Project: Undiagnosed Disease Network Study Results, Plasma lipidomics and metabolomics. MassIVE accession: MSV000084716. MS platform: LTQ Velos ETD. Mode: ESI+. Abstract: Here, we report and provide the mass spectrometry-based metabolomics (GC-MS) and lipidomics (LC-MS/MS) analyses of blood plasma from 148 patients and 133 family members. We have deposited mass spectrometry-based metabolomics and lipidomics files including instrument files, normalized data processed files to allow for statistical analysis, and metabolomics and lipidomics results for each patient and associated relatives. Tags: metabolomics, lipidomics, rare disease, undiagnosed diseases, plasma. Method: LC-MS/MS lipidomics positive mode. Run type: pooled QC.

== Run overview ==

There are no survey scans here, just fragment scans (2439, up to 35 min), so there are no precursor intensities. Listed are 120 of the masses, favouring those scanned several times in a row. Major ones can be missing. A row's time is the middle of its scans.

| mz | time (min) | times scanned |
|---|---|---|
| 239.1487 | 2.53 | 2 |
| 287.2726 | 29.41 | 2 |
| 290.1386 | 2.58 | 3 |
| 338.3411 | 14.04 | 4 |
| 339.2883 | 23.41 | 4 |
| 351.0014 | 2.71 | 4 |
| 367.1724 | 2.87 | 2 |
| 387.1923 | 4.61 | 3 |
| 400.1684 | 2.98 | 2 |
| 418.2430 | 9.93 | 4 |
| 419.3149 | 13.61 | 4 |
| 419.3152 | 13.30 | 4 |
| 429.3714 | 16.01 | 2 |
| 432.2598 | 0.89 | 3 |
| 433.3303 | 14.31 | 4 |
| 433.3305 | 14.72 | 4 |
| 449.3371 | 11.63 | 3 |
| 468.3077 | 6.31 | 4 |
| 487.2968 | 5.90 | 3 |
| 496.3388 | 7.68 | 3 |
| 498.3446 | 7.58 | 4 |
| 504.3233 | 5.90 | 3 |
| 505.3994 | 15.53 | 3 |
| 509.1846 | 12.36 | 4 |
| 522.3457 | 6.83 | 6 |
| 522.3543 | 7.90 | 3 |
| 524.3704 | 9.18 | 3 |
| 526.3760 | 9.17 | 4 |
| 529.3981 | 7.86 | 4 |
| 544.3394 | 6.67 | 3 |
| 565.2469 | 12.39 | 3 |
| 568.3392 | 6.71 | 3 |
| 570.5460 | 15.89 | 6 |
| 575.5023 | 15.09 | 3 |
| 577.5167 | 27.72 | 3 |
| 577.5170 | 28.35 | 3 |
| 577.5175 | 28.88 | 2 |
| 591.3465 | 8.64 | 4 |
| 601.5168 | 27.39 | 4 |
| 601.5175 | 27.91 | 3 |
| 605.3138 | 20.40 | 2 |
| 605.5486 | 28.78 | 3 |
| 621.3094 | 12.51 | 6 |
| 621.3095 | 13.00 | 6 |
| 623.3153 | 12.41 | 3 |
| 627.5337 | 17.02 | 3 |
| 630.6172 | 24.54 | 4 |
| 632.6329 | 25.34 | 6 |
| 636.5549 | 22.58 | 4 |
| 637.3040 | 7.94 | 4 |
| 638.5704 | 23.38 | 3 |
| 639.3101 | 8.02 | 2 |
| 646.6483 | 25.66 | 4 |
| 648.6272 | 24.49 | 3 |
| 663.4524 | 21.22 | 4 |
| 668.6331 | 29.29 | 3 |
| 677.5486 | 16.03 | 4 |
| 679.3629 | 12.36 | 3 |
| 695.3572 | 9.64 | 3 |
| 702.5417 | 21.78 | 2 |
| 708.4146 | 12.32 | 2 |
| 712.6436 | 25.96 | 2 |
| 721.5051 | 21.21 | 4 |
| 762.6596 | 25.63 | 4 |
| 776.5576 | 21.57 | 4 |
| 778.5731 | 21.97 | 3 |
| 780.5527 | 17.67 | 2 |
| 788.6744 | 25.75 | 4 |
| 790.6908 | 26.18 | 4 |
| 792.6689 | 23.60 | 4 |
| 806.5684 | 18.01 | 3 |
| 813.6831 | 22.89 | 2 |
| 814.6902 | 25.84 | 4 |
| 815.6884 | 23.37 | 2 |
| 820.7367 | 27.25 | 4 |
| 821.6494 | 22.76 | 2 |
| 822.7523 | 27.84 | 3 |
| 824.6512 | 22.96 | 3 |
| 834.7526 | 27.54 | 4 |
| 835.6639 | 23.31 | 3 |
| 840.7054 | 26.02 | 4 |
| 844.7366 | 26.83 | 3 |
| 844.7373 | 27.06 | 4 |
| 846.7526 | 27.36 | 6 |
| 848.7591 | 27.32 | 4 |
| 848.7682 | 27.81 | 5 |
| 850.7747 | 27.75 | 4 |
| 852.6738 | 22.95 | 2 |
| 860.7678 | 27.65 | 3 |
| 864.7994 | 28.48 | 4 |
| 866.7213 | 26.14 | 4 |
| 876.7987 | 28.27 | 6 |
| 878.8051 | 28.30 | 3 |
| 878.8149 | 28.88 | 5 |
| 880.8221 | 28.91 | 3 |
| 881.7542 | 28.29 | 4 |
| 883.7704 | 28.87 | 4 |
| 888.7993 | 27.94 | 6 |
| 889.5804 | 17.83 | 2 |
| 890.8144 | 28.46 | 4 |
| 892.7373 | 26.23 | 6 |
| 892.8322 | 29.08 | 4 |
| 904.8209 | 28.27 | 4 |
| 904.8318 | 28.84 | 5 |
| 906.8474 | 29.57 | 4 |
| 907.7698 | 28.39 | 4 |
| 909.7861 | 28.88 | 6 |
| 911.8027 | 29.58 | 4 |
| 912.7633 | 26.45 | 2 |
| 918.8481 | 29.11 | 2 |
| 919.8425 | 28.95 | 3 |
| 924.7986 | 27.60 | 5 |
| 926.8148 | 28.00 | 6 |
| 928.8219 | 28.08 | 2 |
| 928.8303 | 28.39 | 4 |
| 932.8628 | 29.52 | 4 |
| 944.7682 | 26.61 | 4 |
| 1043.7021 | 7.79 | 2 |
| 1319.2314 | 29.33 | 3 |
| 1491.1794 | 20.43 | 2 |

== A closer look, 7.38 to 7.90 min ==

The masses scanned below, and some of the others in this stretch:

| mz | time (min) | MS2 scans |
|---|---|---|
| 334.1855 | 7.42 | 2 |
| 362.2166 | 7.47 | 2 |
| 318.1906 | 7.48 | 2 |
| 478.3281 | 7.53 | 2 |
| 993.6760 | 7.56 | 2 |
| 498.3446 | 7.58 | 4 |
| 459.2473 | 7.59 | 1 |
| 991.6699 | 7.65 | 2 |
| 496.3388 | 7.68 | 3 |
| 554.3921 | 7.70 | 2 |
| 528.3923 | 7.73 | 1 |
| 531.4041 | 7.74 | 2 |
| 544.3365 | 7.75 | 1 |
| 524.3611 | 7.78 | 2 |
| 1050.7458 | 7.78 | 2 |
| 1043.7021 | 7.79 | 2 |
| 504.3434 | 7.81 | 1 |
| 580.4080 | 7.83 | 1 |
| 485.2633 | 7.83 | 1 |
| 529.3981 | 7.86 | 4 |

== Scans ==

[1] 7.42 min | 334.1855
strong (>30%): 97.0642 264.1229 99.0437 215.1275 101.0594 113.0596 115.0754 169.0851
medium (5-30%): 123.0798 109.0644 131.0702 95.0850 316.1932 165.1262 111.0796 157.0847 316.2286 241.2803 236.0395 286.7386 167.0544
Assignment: Ion formula C15H28NO7+; adduct and structure open. A better scan would help confirm this.
Fragment ions:
95.0850 C7H11+
97.0642 C6H9O+
99.0437 C5H7O2+
101.0594 C5H9O2+
109.0644 C7H9O+
111.0796 C7H11O+
113.0596 C6H9O2+
115.0754 C6H11O2+
123.0798 C8H11O+
131.0702 C6H11O3+
167.0544 C5H11O6+
169.0851 C9H13O3+
215.1275 C11H19O4+
264.1229 C14H18NO4+

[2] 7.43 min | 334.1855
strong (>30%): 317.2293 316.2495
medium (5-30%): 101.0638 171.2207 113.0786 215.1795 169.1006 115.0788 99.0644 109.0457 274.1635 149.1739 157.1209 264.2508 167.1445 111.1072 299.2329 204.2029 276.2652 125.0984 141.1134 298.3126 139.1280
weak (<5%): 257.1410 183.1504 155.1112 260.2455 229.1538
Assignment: Ion formula C15H28NO7+; adduct and structure open. A better scan would help confirm this.

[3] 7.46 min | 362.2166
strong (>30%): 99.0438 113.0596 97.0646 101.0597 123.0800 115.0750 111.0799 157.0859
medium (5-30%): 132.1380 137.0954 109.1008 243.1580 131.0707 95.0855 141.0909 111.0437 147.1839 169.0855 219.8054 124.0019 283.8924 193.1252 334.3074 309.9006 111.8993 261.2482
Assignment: Ion formula C17H32NO7+; adduct and structure open.
Fragment ions:
95.0855 C7H11+
97.0646 C6H9O+
99.0438 C5H7O2+
101.0597 C5H9O2+
109.1008 C8H13+
111.0437 C6H7O2+
111.0799 C7H11O+
113.0596 C6H9O2+
115.0750 C6H11O2+
123.0800 C8H11O+
131.0707 C6H11O3+
137.0954 C9H13O+
141.0909 C8H13O2+
157.0859 C8H13O3+
169.0855 C9H13O3+
243.1580 C13H23O4+

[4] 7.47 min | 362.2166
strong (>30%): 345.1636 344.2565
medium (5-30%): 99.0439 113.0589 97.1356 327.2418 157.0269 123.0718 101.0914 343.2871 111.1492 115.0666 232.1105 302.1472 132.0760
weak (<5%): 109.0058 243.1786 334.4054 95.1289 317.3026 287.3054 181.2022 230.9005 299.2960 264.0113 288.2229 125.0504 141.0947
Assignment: Ion formula C17H32NO7+; adduct and structure open. A better scan would help confirm this.

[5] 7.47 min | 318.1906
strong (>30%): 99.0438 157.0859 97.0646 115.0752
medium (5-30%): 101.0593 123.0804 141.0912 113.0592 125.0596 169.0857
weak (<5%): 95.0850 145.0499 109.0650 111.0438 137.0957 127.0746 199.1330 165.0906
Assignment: Likely formula C15H24O6 ([M+NH4]+, ion C15H28NO6+).
Fragment ions:
95.0850 C7H11+
97.0646 C6H9O+
99.0438 C5H7O2+
101.0593 C5H9O2+
109.0650 C7H9O+
113.0592 C6H9O2+
115.0752 C6H11O2+
123.0804 C8H11O+
125.0596 C7H9O2+
141.0912 C8H13O2+
145.0499 C6H9O4+
157.0859 C8H13O3+
169.0857 C9H13O3+

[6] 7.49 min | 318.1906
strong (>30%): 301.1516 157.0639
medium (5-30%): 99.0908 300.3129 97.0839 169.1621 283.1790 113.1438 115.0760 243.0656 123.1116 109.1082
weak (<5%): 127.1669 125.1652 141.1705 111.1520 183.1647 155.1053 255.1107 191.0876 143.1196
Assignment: Ion formula C15H28NO6+; adduct and structure open. A better scan would help confirm this.

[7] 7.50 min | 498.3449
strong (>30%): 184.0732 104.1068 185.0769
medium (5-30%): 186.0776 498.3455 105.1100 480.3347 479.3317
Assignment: Ion formula C24H51NO7P+; adduct and structure open. Class: Glycerophospholipids. The selected precursor is its M+2 isotope peak.

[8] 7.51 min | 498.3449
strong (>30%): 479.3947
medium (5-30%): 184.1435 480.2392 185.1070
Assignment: Ion formula C24H51NO7P+; adduct and structure open. The selected precursor is its M+2 isotope peak.

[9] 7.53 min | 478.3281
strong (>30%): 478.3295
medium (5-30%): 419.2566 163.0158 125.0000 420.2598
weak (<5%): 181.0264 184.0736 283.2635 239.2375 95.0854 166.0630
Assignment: Likely the lipid LPC O-16:2 (C24H48NO6P, [M+H]+).
Fragment ions:
125.0000 C2H6O4P+
163.0158 C5H8O4P+
181.0264 C5H10O5P+
184.0736 C5H15NO4P+
239.2375 C16H31O+
283.2635 C18H35O2+
419.2566 C21H40O6P+ loss of C3H9N
478.3295 precursor

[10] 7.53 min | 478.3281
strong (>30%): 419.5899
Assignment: Ion formula C24H49NO6P+; adduct and structure open. A better scan would help confirm this.

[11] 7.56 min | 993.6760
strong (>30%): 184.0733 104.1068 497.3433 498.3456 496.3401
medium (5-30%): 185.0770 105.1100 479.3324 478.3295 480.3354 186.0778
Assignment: Ion formula probably C48H101N2O14P2+. The selected precursor is its M+2 isotope peak.

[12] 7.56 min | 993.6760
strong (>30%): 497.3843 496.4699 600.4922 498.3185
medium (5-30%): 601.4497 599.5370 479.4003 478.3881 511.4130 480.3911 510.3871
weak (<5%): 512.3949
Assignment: Ion formula probably C48H101N2O14P2+. The selected precursor is its M+2 isotope peak.

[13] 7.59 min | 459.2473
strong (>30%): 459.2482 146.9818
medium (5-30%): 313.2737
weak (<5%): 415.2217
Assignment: [M+Na]+ of C21H41O7P; a weak lead is C=COP(=O)(O)OCC(O)COC(=O)CCCCCCCCCCCCCCC or something close to it. Class: Glycerophospholipids.
Structure candidates for C21H41O7P [M+Na]+, most likely first:
C=COP(=O)(O)OCC(O)COC(=O)CCCCCCCCCCCCCCC, p=0.25
CCCCCCCCCCCCCCCC(=O)OCC(O)COP1(=O)OCCO1 (in silico), p=0.10
other, p=0.65
Fragment ions:
146.9818 C2H5NaO4P+
313.2737 C19H37O3+
415.2217 C19H37NaO6P+ loss of C2H4O
459.2482 precursor

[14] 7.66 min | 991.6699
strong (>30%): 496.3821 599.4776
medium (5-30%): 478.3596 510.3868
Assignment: Ion formula C48H101N2O14P2+; adduct and structure open. A better scan would help confirm this.

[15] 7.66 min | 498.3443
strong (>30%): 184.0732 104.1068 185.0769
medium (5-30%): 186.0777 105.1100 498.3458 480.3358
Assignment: Ion formula probably C24H51NO7P+. The selected precursor is its M+2 isotope peak.

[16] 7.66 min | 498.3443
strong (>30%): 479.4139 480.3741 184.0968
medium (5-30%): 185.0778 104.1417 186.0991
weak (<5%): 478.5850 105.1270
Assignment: Ion formula probably C27H48NO7+. A better scan would help confirm this. Much of the strong signal is not assigned to this ion.

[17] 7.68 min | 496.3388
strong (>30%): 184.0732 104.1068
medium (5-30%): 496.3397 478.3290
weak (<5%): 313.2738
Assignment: Level 3: LPC 16:0 | C24H50NO7P | [M+H]+.
Fragment ions:
104.1068 C5H14NO+
184.0732 C5H15NO4P+
313.2738 C19H37O3+
478.3290 C24H49NO6P+ loss of H2O
496.3397 precursor

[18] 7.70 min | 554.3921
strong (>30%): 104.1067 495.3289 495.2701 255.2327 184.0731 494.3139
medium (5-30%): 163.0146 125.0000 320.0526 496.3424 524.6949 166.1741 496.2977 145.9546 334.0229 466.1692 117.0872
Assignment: Ion formula probably C26H57N3O7P+. A better scan would help confirm this.

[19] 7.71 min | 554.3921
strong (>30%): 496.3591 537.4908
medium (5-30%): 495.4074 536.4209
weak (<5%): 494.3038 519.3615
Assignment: Ion formula probably C26H57N3O7P+. A better scan would help confirm this.

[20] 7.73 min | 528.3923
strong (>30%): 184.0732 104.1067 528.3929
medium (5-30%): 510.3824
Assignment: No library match. No formula scored well. Precursor loses H2O to 510.3824. Small ions: 104.1067 C5H14NO+. Possible markers: 104.1067 (choline).

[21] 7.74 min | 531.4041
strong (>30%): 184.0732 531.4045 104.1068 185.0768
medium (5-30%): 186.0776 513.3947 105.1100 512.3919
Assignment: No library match. No formula scored well. Precursor loses H2O to 513.3947. Small ions: 104.1068 C5H14NO+. Possible markers: 104.1068 (choline).

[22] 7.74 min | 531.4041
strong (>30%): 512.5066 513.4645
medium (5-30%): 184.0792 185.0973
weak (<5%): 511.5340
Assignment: Ion formula probably C33H55O5+. A better scan would help confirm this. Much of the strong signal is not assigned to this ion.

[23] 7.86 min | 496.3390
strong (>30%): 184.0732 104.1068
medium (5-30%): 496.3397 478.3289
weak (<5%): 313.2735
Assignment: Level 3: LPC 16:0 | C24H50NO7P | [M+H]+. Branching and the place of the chain on the backbone are not determined.
Fragment ions:
104.1068 C5H14NO+
184.0732 C5H15NO4P+
478.3289 C24H49NO6P+ loss of H2O
496.3397 precursor

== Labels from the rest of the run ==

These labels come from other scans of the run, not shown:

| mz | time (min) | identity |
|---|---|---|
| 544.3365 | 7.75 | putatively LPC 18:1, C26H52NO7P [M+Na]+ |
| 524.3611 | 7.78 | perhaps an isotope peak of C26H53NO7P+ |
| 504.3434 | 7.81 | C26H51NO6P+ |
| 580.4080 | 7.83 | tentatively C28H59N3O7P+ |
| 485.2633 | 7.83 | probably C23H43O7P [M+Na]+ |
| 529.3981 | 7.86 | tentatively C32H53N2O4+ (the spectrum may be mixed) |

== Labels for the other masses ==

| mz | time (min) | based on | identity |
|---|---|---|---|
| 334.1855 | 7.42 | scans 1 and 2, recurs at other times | probably C15H28NO7+ (perhaps background, or a peak's tail) |
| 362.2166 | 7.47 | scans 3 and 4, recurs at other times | C17H32NO7+ (perhaps background, or a peak's tail) |
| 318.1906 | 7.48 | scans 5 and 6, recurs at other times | probably C15H24O6 [M+NH4]+ (perhaps background, or a peak's tail) |
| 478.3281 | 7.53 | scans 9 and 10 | likely LPC O-16:2, C24H48NO6P [M+H]+ |
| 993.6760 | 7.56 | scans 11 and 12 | perhaps an isotope peak of C48H101N2O14P2+ |
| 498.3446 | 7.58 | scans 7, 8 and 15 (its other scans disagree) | perhaps an isotope peak of C24H51NO7P+ |
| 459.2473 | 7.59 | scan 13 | tentatively C=COP(=O)(O)OCC(O)COC(=O)CCCCCCCCCCCCCCC or an isomer, C21H41O7P [M+Na]+ |
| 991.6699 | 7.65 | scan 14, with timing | probably [2M+H]+ of the molecule that gives 496.3388 (LPC 16:0) |
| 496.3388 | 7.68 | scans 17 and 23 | LPC 16:0, C24H50NO7P [M+H]+ |
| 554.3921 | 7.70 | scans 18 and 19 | tentatively C26H57N3O7P+ |
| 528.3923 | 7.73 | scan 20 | unknown |
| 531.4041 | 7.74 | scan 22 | tentatively C33H55O5+ (the spectrum may be mixed) |
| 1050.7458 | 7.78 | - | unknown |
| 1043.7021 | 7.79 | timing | probably [2M+H]+ of the molecule that gives 544.3365 (putatively LPC 18:1) |

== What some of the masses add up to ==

- At 7.68 min, 2 masses probably come from one molecule, LPC 16:0 (C24H50NO7P): 496.3388 [M+H]+ and 991.6699 [2M+H]+.
- At 7.75 min, 2 masses probably come from one molecule, putatively LPC 18:1 (C26H52NO7P): 544.3365 [M+Na]+ and 1043.7021 [2M+H]+.